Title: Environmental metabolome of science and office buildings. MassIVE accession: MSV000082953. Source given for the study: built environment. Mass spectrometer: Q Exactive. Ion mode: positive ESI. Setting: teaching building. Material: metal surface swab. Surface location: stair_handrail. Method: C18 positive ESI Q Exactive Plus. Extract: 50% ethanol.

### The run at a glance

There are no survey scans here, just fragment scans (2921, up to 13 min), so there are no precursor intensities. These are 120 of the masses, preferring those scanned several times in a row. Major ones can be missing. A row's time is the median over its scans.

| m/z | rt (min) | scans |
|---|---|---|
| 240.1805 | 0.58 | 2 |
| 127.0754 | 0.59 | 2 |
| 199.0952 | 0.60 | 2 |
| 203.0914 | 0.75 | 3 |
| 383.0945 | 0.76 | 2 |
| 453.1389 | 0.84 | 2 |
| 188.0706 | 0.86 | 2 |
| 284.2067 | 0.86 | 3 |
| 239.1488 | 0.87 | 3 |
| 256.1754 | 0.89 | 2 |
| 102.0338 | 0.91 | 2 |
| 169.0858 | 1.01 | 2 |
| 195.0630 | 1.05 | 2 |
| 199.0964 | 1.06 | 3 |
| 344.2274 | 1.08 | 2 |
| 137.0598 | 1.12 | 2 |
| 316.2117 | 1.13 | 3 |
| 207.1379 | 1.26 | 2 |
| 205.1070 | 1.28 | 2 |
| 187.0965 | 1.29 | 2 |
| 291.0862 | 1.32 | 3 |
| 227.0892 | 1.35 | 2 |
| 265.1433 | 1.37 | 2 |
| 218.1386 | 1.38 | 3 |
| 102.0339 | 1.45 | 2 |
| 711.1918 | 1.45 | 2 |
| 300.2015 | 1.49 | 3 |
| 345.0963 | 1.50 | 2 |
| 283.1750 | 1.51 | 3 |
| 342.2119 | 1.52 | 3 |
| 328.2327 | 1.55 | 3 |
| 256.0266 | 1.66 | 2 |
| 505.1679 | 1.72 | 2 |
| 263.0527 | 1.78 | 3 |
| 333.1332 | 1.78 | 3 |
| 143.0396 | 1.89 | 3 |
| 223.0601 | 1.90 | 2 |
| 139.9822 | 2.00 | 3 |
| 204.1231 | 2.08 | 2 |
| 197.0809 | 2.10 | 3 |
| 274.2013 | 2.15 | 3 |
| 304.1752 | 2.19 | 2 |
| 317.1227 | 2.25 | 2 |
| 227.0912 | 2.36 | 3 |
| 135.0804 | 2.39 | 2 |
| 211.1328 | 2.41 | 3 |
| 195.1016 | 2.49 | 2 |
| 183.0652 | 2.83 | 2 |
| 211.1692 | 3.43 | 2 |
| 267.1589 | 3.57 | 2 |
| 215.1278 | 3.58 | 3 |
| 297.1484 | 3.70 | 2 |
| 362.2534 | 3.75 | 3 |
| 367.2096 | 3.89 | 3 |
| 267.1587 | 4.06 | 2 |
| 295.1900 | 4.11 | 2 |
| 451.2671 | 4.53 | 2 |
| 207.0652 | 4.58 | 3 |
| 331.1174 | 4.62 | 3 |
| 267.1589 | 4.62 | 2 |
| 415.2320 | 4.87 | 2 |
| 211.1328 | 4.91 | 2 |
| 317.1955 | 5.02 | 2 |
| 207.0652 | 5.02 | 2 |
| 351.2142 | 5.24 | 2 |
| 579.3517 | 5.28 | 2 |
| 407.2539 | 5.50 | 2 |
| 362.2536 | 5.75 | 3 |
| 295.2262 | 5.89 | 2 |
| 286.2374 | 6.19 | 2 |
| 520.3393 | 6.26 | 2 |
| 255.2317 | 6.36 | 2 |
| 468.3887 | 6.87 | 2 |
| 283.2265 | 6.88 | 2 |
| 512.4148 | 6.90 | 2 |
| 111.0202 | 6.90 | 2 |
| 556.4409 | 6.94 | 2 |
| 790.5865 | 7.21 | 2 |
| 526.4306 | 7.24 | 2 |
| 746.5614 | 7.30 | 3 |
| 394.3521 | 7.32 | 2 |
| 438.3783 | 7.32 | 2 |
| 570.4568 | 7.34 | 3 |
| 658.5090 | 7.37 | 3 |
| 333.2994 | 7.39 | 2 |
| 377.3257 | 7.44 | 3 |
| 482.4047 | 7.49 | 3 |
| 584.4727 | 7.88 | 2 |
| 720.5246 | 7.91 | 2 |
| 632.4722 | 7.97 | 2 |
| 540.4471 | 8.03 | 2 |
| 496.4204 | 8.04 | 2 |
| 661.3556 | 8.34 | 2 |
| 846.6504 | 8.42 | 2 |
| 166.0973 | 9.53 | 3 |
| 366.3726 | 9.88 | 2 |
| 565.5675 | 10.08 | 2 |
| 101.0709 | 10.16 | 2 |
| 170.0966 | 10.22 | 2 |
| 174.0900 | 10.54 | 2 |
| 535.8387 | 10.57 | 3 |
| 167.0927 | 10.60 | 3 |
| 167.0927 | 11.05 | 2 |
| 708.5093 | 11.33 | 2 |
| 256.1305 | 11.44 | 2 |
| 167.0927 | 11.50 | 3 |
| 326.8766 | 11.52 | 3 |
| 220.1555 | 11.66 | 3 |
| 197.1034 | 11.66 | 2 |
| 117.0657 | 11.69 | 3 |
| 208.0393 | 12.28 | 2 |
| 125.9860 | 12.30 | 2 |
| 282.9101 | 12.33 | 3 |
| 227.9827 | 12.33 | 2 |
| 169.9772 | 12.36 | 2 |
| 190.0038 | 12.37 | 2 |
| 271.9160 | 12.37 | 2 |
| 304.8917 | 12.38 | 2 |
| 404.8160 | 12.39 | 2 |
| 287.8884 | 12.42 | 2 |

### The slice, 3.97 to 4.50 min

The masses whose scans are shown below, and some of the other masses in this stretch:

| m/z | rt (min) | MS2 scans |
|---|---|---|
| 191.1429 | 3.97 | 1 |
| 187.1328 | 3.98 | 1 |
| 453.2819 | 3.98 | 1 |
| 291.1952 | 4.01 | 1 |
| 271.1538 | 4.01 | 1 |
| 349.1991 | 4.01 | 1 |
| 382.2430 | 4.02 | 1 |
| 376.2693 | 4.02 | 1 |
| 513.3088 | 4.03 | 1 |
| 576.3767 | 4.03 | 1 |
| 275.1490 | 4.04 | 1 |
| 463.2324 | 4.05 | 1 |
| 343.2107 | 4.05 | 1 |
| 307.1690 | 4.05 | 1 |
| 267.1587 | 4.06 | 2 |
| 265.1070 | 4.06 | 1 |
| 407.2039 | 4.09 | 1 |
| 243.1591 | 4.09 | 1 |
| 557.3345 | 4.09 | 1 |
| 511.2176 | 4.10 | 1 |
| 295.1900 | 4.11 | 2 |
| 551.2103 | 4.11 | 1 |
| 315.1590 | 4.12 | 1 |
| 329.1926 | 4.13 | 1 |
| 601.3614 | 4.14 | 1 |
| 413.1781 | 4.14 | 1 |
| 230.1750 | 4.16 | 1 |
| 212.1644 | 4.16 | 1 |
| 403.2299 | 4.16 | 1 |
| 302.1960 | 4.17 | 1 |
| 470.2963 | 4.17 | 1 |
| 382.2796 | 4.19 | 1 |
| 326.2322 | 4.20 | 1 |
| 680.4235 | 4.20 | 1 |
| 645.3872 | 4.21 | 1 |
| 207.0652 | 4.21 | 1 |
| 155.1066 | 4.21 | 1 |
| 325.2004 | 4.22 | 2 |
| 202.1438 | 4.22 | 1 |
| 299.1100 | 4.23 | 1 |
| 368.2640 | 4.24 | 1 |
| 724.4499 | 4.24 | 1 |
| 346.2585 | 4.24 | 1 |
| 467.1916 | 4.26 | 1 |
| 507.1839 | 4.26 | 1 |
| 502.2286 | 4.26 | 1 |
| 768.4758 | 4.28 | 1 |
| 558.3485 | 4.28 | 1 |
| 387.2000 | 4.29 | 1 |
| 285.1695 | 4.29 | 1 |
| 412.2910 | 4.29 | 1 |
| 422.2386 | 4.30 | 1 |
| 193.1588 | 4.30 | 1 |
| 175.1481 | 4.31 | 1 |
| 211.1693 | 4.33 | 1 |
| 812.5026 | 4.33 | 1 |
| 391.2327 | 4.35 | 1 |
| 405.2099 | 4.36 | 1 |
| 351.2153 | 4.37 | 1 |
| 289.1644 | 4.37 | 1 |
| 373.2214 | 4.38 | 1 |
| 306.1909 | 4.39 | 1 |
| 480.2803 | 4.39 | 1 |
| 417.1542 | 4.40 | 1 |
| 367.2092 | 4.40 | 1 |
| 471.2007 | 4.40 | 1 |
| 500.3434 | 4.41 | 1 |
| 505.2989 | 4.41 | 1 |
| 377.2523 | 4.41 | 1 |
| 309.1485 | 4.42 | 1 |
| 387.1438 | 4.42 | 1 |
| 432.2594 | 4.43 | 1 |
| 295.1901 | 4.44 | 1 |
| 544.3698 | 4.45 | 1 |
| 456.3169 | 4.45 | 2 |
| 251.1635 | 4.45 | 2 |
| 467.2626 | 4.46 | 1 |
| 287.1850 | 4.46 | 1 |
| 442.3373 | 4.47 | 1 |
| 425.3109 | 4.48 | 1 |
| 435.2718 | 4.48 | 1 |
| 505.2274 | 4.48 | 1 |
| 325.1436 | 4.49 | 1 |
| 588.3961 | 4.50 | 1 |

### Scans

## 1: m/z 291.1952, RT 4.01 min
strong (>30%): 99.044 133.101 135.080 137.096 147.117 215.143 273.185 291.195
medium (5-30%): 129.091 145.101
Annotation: Composition C18H27O3+; not identified further.
Peak formulas, by exact mass:
- 99.044 C5H7O2+
- 129.091 C7H13O2+
- 133.101 C10H13+
- 135.080 C9H11O+
- 137.096 C9H13O+
- 145.101 C11H13+
- 147.117 C11H15+
- 215.143 C15H19O+ (C3H8O2 lost)
- 273.185 C18H25O2+ (H2O lost)
- 291.195 C18H27O3+ precursor

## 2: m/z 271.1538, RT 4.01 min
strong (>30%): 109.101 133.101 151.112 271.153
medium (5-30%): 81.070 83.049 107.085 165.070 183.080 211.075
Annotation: Composition C14H23O5+; not identified further.
Peak formulas, by exact mass:
- 81.070 C6H9+
- 83.049 C5H7O+
- 107.085 C8H11+
- 109.101 C8H13+
- 133.101 C10H13+
- 151.112 C10H15O+
- 183.080 C13H11O+
- 271.153 C14H23O5+ precursor

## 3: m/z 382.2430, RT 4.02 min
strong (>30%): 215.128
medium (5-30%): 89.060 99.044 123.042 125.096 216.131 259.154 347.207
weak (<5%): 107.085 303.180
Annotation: C17H36NO8+; most likely C17H32O8 as [M+NH4]+. No structure assigned. Much of the strong signal is not assigned to this ion.

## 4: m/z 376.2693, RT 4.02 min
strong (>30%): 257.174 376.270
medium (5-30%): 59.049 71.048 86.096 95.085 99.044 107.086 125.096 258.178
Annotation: Best ion formula, uncertain: C19H38NO6+.
Peak formulas, by exact mass:
- 59.049 C3H7O+
- 71.048 C4H7O+
- 86.096 C5H12N+
- 95.085 C7H11+
- 99.044 C5H7O2+
- 107.086 C8H11+
- 125.096 C8H13O+
- 257.174 C14H25O4+
- 376.270 C19H38NO6+ precursor

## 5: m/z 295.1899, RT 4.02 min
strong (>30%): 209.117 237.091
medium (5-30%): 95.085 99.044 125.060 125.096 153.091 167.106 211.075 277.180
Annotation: Composition C17H27O4+; not identified further.
Peak formulas, by exact mass:
- 95.085 C7H11+
- 99.044 C5H7O2+
- 125.060 C7H9O2+
- 125.096 C8H13O+
- 153.091 C9H13O2+
- 167.106 C10H15O2+
- 209.117 C12H17O3+ (C5H10O lost)
- 277.180 C17H25O3+ (H2O lost)

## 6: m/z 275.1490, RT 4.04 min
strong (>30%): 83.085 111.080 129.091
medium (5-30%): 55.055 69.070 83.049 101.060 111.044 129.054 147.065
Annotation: C13H23O6+; most likely C13H22O6 as [M+H]+. No structure assigned.
Peak formulas, by exact mass:
- 55.055 C4H7+
- 69.070 C5H9+
- 83.049 C5H7O+
- 83.085 C6H11+
- 101.060 C5H9O2+
- 111.044 C6H7O2+
- 111.080 C7H11O+
- 129.054 C6H9O3+
- 129.091 C7H13O2+
- 147.065 C6H11O4+

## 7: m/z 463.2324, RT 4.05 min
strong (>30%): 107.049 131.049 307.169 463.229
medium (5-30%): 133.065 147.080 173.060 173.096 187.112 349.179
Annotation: Level 3: C25H34O8 | [M+H]+ | 2-[1,7-bis(4-hydroxyphenyl)heptan-3-yloxy]-6-(hydroxymethyl)oxane-3,4,5-triol or isomer | C(Cc1ccc(O)cc1)C(CCCCc1ccc(O)cc1)OC1OC(CO)C(O)C(O)C1O.
Peak formulas, by exact mass:
- 107.049 C7H7O+
- 131.049 C9H7O+
- 133.065 C9H9O+
- 147.080 C10H11O+
- 173.060 C11H9O2+
- 173.096 C12H13O+
- 187.112 C13H15O+
- 349.179 C23H25O3+
- 463.229 C25H35O8+ precursor

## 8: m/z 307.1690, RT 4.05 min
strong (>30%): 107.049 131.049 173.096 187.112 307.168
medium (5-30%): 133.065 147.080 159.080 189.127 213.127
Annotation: Composition C21H23O2+; not identified further.
Peak formulas, by exact mass:
- 107.049 C7H7O+
- 131.049 C9H7O+
- 133.065 C9H9O+
- 147.080 C10H11O+
- 159.080 C11H11O+
- 173.096 C12H13O+
- 187.112 C13H15O+
- 189.127 C13H17O+
- 213.127 C15H17O+ (C6H6O lost)
- 307.168 C21H23O2+ precursor

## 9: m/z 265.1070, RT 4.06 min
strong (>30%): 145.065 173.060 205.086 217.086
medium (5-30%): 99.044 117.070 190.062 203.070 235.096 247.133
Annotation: Composition C14H17O5+; not identified further.
Peak formulas, by exact mass:
- 99.044 C5H7O2+
- 117.070 C9H9+
- 145.065 C10H9O+
- 173.060 C11H9O2+ (C3H8O3 lost)
- 190.062 C11H10O3+•
- 203.070 C12H11O3+ (C2H6O2 lost)
- 205.086 C12H13O3+ (C2H4O2 lost)
- 217.086 C13H13O3+ (CH4O2 lost)
- 235.096 C13H15O4+ (CH2O lost)

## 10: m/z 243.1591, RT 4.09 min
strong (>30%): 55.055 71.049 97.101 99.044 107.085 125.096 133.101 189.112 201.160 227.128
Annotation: C13H23O4+; most likely C13H22O4 as [M+H]+. No structure assigned.
Peak formulas, by exact mass:
- 55.055 C4H7+
- 71.049 C4H7O+
- 97.101 C7H13+
- 99.044 C5H7O2+
- 107.085 C8H11+
- 125.096 C8H13O+
- 133.101 C10H13+
- 189.112 C9H17O4+ (C4H6 lost)
- 227.128 C12H19O4+ (CH4 lost)

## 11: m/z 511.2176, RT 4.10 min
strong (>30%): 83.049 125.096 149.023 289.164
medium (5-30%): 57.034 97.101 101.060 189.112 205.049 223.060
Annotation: Precursor ion composition C25H35O11+; no structure assigned.
Peak formulas, by exact mass:
- 57.034 C3H5O+
- 83.049 C5H7O+
- 97.101 C7H13+
- 101.060 C5H9O2+
- 125.096 C8H13O+
- 149.023 C8H5O3+
- 189.112 C9H17O4+
- 205.049 C11H9O4+
- 223.060 C11H11O5+
- 289.164 C14H25O6+

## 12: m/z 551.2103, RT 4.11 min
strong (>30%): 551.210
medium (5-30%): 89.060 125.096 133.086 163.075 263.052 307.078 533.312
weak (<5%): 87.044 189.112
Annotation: Best ion formula, uncertain: C25H36NaO12+. Another ion of the same compound would help confirm this.
Peak formulas, by exact mass:
- 87.044 C4H7O2+
- 89.060 C4H9O2+
- 125.096 C8H13O+
- 133.086 C6H13O3+
- 163.075 C10H11O2+
- 189.112 C9H17O4+
- 263.052 C11H12NaO6+
- 307.078 C13H16NaO7+
- 551.210 C25H36NaO12+ precursor

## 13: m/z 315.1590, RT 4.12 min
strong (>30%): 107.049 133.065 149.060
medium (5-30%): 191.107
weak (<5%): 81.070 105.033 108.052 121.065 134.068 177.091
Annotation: [M+H]+ of C19H22O4. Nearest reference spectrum Platyphyllonol, c1cc(CCC(=O)CC(O)CCc2ccc(O)cc2)ccc1O; the fit is partial, so an isomer is as likely.
Peak formulas, by exact mass:
- 107.049 C7H7O+
- 121.065 C8H9O+
- 133.065 C9H9O+

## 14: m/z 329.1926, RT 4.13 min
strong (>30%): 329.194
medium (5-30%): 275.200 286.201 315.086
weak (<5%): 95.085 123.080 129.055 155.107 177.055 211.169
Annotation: Fragments with one fitting formula: 129.055 C6H9O3+, 123.080 C8H11O+, 95.085 C7H11+. No confident formula. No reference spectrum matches.

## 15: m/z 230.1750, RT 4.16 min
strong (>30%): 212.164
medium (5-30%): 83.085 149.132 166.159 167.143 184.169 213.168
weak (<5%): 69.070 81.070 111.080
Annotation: C12H24NO3+; most likely C12H23NO3 as [M+H]+. No structure assigned. Likely class: Fatty Acyls.
Structure candidates for C12H23NO3 [M+H]+, most likely first:
- 0.21 12-amino-12-oxododecanoic acid, NC(=O)CCCCCCCCCCC(=O)O (in silico)
- 0.79 not listed
Peak formulas, by exact mass:
- 69.070 C5H9+
- 81.070 C6H9+
- 83.085 C6H11+
- 111.080 C7H11O+
- 149.132 C11H17+
- 166.159 C11H20N+ (CH2O2 + H2O lost)
- 167.143 C11H19O+ (CH5NO2 lost)
- 184.169 C11H22NO+ (CH2O2 lost)
- 212.164 C12H22NO2+ (H2O lost)

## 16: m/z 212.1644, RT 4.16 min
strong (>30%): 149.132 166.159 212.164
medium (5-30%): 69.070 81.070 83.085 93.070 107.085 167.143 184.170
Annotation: Appears at about the same time as scan 15, and the two masses fit one molecule, C12H23NO3, as [M+H]+ there and [M+H-H2O]+ here. So this ion is probably C12H22NO2+.
Peak formulas, by exact mass:
- 69.070 C5H9+
- 81.070 C6H9+
- 83.085 C6H11+
- 93.070 C7H9+
- 107.085 C8H11+
- 149.132 C11H17+ (CH5NO2 lost)
- 166.159 C11H20N+ (CH2O2 lost)
- 167.143 C11H19O+ (CH3NO lost)
- 184.170 C11H22NO+ (CO lost)
- 212.164 C12H22NO2+ precursor

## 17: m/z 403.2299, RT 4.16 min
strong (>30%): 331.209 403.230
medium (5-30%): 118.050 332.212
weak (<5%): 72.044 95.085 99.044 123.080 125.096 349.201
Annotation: C18H36NaO8+; most likely C18H36O8 as [M+Na]+. No structure assigned.
Peak formulas, by exact mass:
- 95.085 C7H11+
- 99.044 C5H7O2+
- 125.096 C8H13O+
- 331.209 C15H32NaO6+ (C3H4O2 lost)
- 403.230 C18H36NaO8+ precursor

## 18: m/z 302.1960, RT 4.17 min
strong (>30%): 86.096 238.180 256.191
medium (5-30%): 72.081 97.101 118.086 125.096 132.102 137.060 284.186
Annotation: C15H28NO5+; most likely C15H27NO5 as [M+H]+. No structure assigned.
Structure candidates for C15H27NO5 [M+H]+, most likely first:
- 0.12 9-[[(1S)-1-carboxy-3-methylbutyl]amino]-9-oxononanoic acid, CC(C)CC(NC(=O)CCCCCCCC(=O)O)C(=O)O (in silico)
- 0.03 CCC(C)C(NC(=O)CCCCCCCC(=O)O)C(=O)O (in silico)
- 0.85 not listed
Peak formulas, by exact mass:
- 72.081 C4H10N+
- 86.096 C5H12N+
- 97.101 C7H13+
- 118.086 C5H12NO2+
- 125.096 C8H13O+
- 132.102 C6H14NO2+
- 137.060 C8H9O2+
- 238.180 C14H24NO2+ (CH2O2 + H2O lost)
- 256.191 C14H26NO3+ (CH2O2 lost)
- 284.186 C15H26NO4+ (H2O lost)

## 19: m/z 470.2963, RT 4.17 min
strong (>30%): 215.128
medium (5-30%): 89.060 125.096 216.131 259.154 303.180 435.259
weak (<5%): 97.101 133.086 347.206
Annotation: C21H44NO10+; most likely C21H40O10 as [M+NH4]+. No structure assigned.
Structure candidates for C21H40O10 [M+NH4]+, most likely first:
- 0.21 O=C(O)CCCCCCCC(=O)OCCOCCOCCOCCOCCOCCO (in silico)
- 0.79 not listed
Peak formulas, by exact mass:
- 89.060 C4H9O2+
- 125.096 C8H13O+
- 133.086 C6H13O3+
- 215.128 C11H19O4+
- 435.259 C21H39O9+ (H2O + NH3 lost)

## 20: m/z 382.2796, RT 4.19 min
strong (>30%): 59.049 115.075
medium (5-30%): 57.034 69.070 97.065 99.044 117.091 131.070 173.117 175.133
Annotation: C18H40NO7+; most likely C18H36O7 as [M+NH4]+. No structure assigned.
Peak formulas, by exact mass:
- 57.034 C3H5O+
- 59.049 C3H7O+
- 69.070 C5H9+
- 97.065 C6H9O+
- 99.044 C5H7O2+
- 115.075 C6H11O2+
- 117.091 C6H13O2+
- 131.070 C6H11O3+
- 173.117 C9H17O3+
- 175.133 C9H19O3+

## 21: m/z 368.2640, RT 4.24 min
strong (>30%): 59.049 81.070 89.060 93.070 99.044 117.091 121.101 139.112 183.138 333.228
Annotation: Mass differences fit H2O + NH3 to 333.228. Ranked ion formulas (unconfirmed): C17H38NO7+, score 0.82. Top candidate: [M+NH4]+ of C17H34O7. Assuming C17H38NO7+: assigned ions: 333.228 C17H33O6+, 183.138 C11H19O2+, 139.112 C9H15O+, 121.101 C9H13+, 117.091 C6H13O2+, 99.044 C5H7O2+, 93.070 C7H9+, 89.060 C4H9O2+, 81.070 C6H9+, 59.049 C3H7O+. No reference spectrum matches.

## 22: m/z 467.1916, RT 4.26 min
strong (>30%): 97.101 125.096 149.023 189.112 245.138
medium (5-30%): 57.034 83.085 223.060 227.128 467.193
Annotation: Ranked ion formulas (unconfirmed): C23H31O10+, score 0.68. Assuming C23H31O10+: peaks explained: 245.138 C12H21O5+, 227.128 C12H19O4+, 223.060 C11H11O5+, 189.112 C9H17O4+, 149.023 C8H5O3+, 125.096 C8H13O+, 97.101 C7H13+, 83.085 C6H11+, 57.034 C3H5O+. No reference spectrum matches.

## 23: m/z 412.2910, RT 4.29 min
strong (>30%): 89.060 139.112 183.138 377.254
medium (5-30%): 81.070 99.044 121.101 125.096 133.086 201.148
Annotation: C19H42NO8+; most likely C19H38O8 as [M+NH4]+. No structure assigned.
Peak formulas, by exact mass:
- 81.070 C6H9+
- 89.060 C4H9O2+
- 99.044 C5H7O2+
- 121.101 C9H13+
- 125.096 C8H13O+
- 133.086 C6H13O3+
- 139.112 C9H15O+
- 183.138 C11H19O2+
- 201.148 C11H21O3+
- 377.254 C19H37O7+ (H2O + NH3 lost)

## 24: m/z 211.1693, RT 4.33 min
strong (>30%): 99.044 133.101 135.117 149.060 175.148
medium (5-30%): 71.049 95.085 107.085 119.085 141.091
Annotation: C13H23O2+; most likely C13H22O2 as [M+H]+. No structure assigned.
Peak formulas, by exact mass:
- 71.049 C4H7O+
- 95.085 C7H11+
- 99.044 C5H7O2+
- 107.085 C8H11+
- 133.101 C10H13+
- 135.117 C10H15+ (C3H8O2 lost)
- 141.091 C8H13O2+ (C5H10 lost)
- 175.148 C13H19+ (2 H2O lost)

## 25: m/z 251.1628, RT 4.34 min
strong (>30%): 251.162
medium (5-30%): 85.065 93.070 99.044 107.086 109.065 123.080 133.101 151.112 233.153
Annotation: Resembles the [M+H]+ spectrum of 1-methyl-4-(6-methylhept-5-en-2-yl)-2,3-dioxabicyclo[2.2.2]oct-5-ene (CC(C)=CCCC(C)C12C=CC(C)(CC1)OO2, m/z 237.1849); the precursor differs by +O -H2. Ion C15H23O3+, neutral C15H22O3. The scaffold is a hypothesis.
Peak formulas, by exact mass:
- 85.065 C5H9O+
- 93.070 C7H9+
- 99.044 C5H7O2+
- 107.086 C8H11+
- 109.065 C7H9O+
- 123.080 C8H11O+
- 133.101 C10H13+
- 151.112 C10H15O+
- 233.153 C15H21O2+ (H2O lost)
- 251.162 C15H23O3+ precursor

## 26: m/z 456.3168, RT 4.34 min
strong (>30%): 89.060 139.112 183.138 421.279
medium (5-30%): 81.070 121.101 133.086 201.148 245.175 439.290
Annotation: C21H46NO9+; most likely C21H42O9 as [M+NH4]+. No structure assigned.
Structure candidates for C21H42O9 [M+NH4]+, most likely first:
- 0.07 O=C(CCCCCCCCO)OCCOCCOCCOCCOCCOCCO (in silico)
- 0.03 O=C(O)CCCCCCCCOCCOCCOCCOCCOCCOCCO (in silico)
- 0.90 not listed
Peak formulas, by exact mass:
- 81.070 C6H9+
- 89.060 C4H9O2+
- 121.101 C9H13+
- 133.086 C6H13O3+
- 139.112 C9H15O+
- 183.138 C11H19O2+
- 201.148 C11H21O3+
- 245.175 C13H25O4+
- 421.279 C21H41O8+ (H2O + NH3 lost)
- 439.290 C21H43O9+ (NH3 lost)

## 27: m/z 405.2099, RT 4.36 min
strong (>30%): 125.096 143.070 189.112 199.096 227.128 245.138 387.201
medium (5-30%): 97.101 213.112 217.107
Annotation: Best ion formula, uncertain: C19H33O9+.
Peak formulas, by exact mass:
- 97.101 C7H13+
- 125.096 C8H13O+
- 143.070 C7H11O3+
- 189.112 C9H17O4+
- 199.096 C10H15O4+
- 213.112 C11H17O4+
- 217.107 C10H17O5+
- 227.128 C12H19O4+
- 245.138 C12H21O5+
- 387.201 C19H31O8+ (H2O lost)

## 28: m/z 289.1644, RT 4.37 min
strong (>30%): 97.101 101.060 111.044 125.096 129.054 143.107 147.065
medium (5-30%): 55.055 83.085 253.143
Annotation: Composition C14H25O6+; not identified further.
Peak formulas, by exact mass:
- 55.055 C4H7+
- 83.085 C6H11+
- 97.101 C7H13+
- 101.060 C5H9O2+
- 111.044 C6H7O2+
- 125.096 C8H13O+
- 129.054 C6H9O3+
- 143.107 C8H15O2+
- 147.065 C6H11O4+
- 253.143 C14H21O4+ (2 H2O lost)

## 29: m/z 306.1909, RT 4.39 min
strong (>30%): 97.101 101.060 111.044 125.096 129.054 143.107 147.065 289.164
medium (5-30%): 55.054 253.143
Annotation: [M+NH4]+ of C14H24O6; a weak lead is Mono(2-ethyl-5-carboxypentyl) adipate, CCC(CCCC(=O)O)COC(=O)CCCCC(=O)O or something close to it.
Structure candidates for C14H24O6 [M+NH4]+, most likely first:
- 0.11 Mono(2-ethyl-5-carboxypentyl) adipate, CCC(CCCC(=O)O)COC(=O)CCCCC(=O)O
- 0.04 2-hydroxy-2-(4-hydroxyheptyl)-1,3-dioxonane-4,9-dione, CCCC(O)CCCC1(O)OC(=O)CCCCC(=O)O1
- 0.85 not listed
Peak formulas, by exact mass:
- 55.054 C4H7+
- 97.101 C7H13+
- 101.060 C5H9O2+
- 111.044 C6H7O2+
- 125.096 C8H13O+
- 129.054 C6H9O3+
- 143.107 C8H15O2+
- 147.065 C6H11O4+
- 253.143 C14H21O4+ (2 H2O + NH3 lost)
- 289.164 C14H25O6+ (NH3 lost)

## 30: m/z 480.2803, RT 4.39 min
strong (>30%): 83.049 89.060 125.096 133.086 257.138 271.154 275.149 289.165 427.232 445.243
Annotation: Best ion formula, uncertain: C22H42NO10+. Another ion of the same compound would help confirm this.
Peak formulas, by exact mass:
- 83.049 C5H7O+
- 89.060 C4H9O2+
- 125.096 C8H13O+
- 133.086 C6H13O3+
- 257.138 C13H21O5+
- 271.154 C14H23O5+
- 275.149 C13H23O6+
- 289.165 C14H25O6+
- 427.232 C22H35O8+ (2 H2O + NH3 lost)
- 445.243 C22H37O9+ (H2O + NH3 lost)

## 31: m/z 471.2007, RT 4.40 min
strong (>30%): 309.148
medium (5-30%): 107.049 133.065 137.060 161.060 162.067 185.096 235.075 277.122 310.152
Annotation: Best ion formula, uncertain: C26H31O8+.
Peak formulas, by exact mass:
- 107.049 C7H7O+
- 133.065 C9H9O+
- 137.060 C8H9O2+
- 161.060 C10H9O2+
- 162.067 C10H10O2+•
- 185.096 C13H13O+
- 235.075 C16H11O2+
- 277.122 C19H17O2+
- 309.148 C20H21O3+

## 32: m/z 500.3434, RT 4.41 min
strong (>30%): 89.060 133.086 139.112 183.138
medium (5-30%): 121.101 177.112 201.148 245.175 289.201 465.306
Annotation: C23H50NO10+; most likely C23H46O10 as [M+NH4]+. No structure assigned.
Peak formulas, by exact mass:
- 89.060 C4H9O2+
- 121.101 C9H13+
- 133.086 C6H13O3+
- 139.112 C9H15O+
- 177.112 C8H17O4+
- 183.138 C11H19O2+
- 201.148 C11H21O3+
- 245.175 C13H25O4+
- 465.306 C23H45O9+ (H2O + NH3 lost)

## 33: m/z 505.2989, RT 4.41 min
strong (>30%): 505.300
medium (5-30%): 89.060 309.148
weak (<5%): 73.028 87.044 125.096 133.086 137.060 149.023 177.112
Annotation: Appears at about the same time as scan 32, and the two masses fit one molecule, C23H46O10, as [M+NH4]+ there and [M+Na]+ here. That would make the ion C23H46NaO10+.

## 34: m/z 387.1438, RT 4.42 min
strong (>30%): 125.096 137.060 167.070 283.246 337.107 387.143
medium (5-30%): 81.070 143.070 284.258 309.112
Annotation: Best ion formula, uncertain: C21H23O7+.
Peak formulas, by exact mass:
- 81.070 C6H9+
- 125.096 C8H13O+
- 137.060 C8H9O2+
- 143.070 C7H11O3+
- 167.070 C9H11O3+
- 309.112 C19H17O4+ (C2H6O3 lost)
- 337.107 C20H17O5+
- 387.143 C21H23O7+ precursor

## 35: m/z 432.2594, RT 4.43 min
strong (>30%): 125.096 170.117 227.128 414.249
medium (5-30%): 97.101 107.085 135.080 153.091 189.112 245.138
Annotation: Composition C21H38NO8+; not identified further.
Peak formulas, by exact mass:
- 97.101 C7H13+
- 107.085 C8H11+
- 125.096 C8H13O+
- 135.080 C9H11O+
- 153.091 C9H13O2+
- 170.117 C9H16NO2+
- 189.112 C9H17O4+
- 227.128 C12H19O4+
- 245.138 C12H21O5+
- 414.249 C21H36NO7+ (H2O lost)

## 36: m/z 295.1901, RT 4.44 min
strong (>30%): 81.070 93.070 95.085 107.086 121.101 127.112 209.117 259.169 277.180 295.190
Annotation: Composition C17H27O4+; not identified further.
Peak formulas, by exact mass:
- 81.070 C6H9+
- 93.070 C7H9+
- 95.085 C7H11+
- 107.086 C8H11+
- 121.101 C9H13+
- 127.112 C8H15O+
- 209.117 C12H17O3+ (C5H10O lost)
- 259.169 C17H23O2+ (2 H2O lost)
- 277.180 C17H25O3+ (H2O lost)
- 295.190 C17H27O4+ precursor

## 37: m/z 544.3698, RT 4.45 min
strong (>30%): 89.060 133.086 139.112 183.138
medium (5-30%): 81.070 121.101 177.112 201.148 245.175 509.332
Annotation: C25H54NO11+; most likely C25H50O11 as [M+NH4]+. No structure assigned.
Peak formulas, by exact mass:
- 81.070 C6H9+
- 89.060 C4H9O2+
- 121.101 C9H13+
- 133.086 C6H13O3+
- 139.112 C9H15O+
- 177.112 C8H17O4+
- 183.138 C11H19O2+
- 201.148 C11H21O3+
- 245.175 C13H25O4+
- 509.332 C25H49O10+ (H2O + NH3 lost)

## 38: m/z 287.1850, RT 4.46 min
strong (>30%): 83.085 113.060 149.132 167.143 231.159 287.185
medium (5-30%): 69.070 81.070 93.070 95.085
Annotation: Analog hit: Dodecanedioic acid | O=C(O)CCCCCCCCCCC(=O)O | [M+H]+ | delta +56.0262 | +C3H4O. Ion C15H27O5+, neutral C15H26O5. The scaffold is a hypothesis.
Peak formulas, by exact mass:
- 69.070 C5H9+
- 81.070 C6H9+
- 83.085 C6H11+
- 93.070 C7H9+
- 95.085 C7H11+
- 113.060 C6H9O2+
- 149.132 C11H17+
- 167.143 C11H19O+
- 231.159 C12H23O4+ (C3H4O lost)
- 287.185 C15H27O5+ precursor

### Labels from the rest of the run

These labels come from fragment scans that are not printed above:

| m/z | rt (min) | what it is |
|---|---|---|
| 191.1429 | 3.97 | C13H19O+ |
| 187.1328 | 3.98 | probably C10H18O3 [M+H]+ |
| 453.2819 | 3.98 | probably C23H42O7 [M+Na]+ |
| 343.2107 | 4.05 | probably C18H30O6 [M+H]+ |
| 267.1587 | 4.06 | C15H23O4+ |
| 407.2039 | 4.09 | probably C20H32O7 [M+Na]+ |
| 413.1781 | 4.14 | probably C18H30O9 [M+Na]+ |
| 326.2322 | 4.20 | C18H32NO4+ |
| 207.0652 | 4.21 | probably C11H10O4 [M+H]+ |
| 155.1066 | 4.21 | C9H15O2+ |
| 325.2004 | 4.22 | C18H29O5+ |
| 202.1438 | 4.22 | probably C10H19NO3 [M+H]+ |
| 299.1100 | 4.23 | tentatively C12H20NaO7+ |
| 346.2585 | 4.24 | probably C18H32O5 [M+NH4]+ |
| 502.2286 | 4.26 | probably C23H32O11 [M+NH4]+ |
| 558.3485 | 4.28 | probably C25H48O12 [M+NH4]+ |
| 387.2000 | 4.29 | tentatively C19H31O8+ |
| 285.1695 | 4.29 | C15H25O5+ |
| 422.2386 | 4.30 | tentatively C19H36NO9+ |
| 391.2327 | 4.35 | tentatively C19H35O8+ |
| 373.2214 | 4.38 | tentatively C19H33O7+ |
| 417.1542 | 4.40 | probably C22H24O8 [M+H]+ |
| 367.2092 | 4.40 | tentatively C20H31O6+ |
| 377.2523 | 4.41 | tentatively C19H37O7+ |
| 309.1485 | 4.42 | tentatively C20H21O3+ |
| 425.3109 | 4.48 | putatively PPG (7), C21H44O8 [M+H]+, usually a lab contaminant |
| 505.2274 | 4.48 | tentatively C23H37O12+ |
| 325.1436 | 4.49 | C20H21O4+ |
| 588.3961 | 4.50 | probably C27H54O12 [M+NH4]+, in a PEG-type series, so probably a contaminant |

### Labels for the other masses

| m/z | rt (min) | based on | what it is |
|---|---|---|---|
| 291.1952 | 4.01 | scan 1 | C18H27O3+ |
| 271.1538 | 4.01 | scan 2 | C14H23O5+ |
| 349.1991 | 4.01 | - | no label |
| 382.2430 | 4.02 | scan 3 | probably C17H32O8 [M+NH4]+ (the spectrum may be mixed) |
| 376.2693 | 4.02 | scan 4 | tentatively C19H38NO6+ |
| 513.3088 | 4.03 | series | likely an ethoxylated polymer, one of a series 44.026 Da apart in neutral mass |
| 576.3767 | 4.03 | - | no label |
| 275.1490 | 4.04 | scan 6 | probably C13H22O6 [M+H]+ |
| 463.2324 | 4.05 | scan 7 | tentatively 2-[1,7-bis(4-hydroxyphenyl)heptan-3-yloxy]-6-(hydroxymethyl)oxane-3,4,5-triol or an isomer, C25H34O8 [M+H]+ |
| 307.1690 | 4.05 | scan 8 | C21H23O2+ |
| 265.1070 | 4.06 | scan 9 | C14H17O5+ |
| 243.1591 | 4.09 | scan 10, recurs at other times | probably C13H22O4 [M+H]+ (perhaps background, or a peak's tail) |
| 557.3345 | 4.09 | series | likely an ethoxylated polymer, one of a series 44.026 Da apart in neutral mass |
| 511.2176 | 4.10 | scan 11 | C25H35O11+ |
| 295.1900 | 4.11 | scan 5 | C17H27O4+ |
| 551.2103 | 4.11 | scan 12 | tentatively C25H36NaO12+ |
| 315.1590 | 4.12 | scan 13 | tentatively Platyphyllonol or an isomer, C19H22O4 [M+H]+ |
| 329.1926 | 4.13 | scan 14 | no label |
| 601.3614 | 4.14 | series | likely an ethoxylated polymer, one of a series 44.026 Da apart in neutral mass |
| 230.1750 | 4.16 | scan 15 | probably C12H23NO3 [M+H]+ |
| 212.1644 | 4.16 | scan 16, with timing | probably [M+H-H2O]+ of the molecule that gives 230.1750 (C12H23NO3) |
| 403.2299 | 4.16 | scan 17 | probably C18H36O8 [M+Na]+ |
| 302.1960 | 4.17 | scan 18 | probably C15H27NO5 [M+H]+ |
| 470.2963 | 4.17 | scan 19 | probably C21H40O10 [M+NH4]+ |
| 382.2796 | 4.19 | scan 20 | probably C18H36O7 [M+NH4]+ |
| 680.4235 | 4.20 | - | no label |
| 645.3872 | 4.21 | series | likely an ethoxylated polymer, one of a series 44.026 Da apart in neutral mass |
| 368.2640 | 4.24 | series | likely an ethoxylated polymer, one of a series 44.026 Da apart in neutral mass |
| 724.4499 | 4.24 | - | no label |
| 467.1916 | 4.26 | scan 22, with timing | probably [M+H-H2O]+ of the molecule that gives 502.2286 (C23H32O11) |
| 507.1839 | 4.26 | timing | probably [M+Na]+ of the molecule that gives 502.2286 (C23H32O11) |
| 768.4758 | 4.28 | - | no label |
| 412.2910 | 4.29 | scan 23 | probably C19H38O8 [M+NH4]+, in a PEG-type series, so probably a contaminant |
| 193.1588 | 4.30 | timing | probably [M+H-H2O]+ of the molecule that gives 211.1693 (C13H22O2) |
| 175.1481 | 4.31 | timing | probably [M+H-2H2O]+ of the molecule that gives 211.1693 (C13H22O2) |
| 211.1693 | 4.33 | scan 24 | probably C13H22O2 [M+H]+ |
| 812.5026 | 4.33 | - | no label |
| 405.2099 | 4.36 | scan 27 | tentatively C19H33O9+ |
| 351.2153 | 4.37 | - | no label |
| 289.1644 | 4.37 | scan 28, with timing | probably [M+H]+ of the molecule that gives 306.1909 (tentatively Mono(2-ethyl-5-carboxypentyl) adipate or an isomer), usually a lab contaminant |
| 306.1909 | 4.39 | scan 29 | tentatively Mono(2-ethyl-5-carboxypentyl) adipate or an isomer, C14H24O6 [M+NH4]+, usually a lab contaminant |
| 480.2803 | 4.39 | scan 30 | tentatively C22H42NO10+ |
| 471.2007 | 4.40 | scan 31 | tentatively C26H31O8+ |
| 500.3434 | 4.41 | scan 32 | probably C23H46O10 [M+NH4]+, in a PEG-type series, so probably a contaminant |
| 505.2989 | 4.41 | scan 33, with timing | probably [M+Na]+ of the molecule that gives 500.3434 (C23H46O10), in a PEG-type series, so probably a contaminant |
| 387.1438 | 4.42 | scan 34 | tentatively C21H23O7+ |
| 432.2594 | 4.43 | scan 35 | C21H38NO8+ |
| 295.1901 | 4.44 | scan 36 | C17H27O4+ |
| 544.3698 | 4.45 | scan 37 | probably C25H50O11 [M+NH4]+, in a PEG-type series, so probably a contaminant |
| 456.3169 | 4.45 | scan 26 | probably C21H42O9 [M+NH4]+, in a PEG-type series, so probably a contaminant |
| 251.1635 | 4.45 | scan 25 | probably C15H22O3 [M+H]+ |
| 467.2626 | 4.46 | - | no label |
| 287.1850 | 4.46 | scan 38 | probably C15H26O5 [M+H]+ |
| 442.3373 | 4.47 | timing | probably [M+NH4]+ of the molecule that gives 425.3109 (putatively PPG (7)), usually a lab contaminant |
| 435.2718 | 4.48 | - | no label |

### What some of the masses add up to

- At 4.16 min, 2 masses probably come from one molecule, C12H23NO3: 230.1750 [M+H]+ and 212.1644 [M+H-H2O]+.
- At 4.26 min, 3 masses probably come from one molecule, C23H32O11: 502.2286 [M+NH4]+, 507.1839 [M+Na]+ and 467.1916 [M+H-H2O]+.
- At 4.33 min, 3 masses probably come from one molecule, C13H22O2: 211.1693 [M+H]+, 193.1588 [M+H-H2O]+ and 175.1481 [M+H-2H2O]+.
- At 4.39 min, 2 masses probably come from one molecule, tentatively Mono(2-ethyl-5-carboxypentyl) adipate or an isomer (C14H24O6), usually a lab contaminant: 306.1909 [M+NH4]+ and 289.1644 [M+H]+.
- At 4.41 min, 2 masses probably come from one molecule, C23H46O10, in a PEG-type series, so probably a contaminant: 500.3434 [M+NH4]+ and 505.2989 [M+Na]+.
- At 4.48 min, 2 masses probably come from one molecule, putatively PPG (7) (C21H44O8), usually a lab contaminant: 425.3109 [M+H]+ and 442.3373 [M+NH4]+.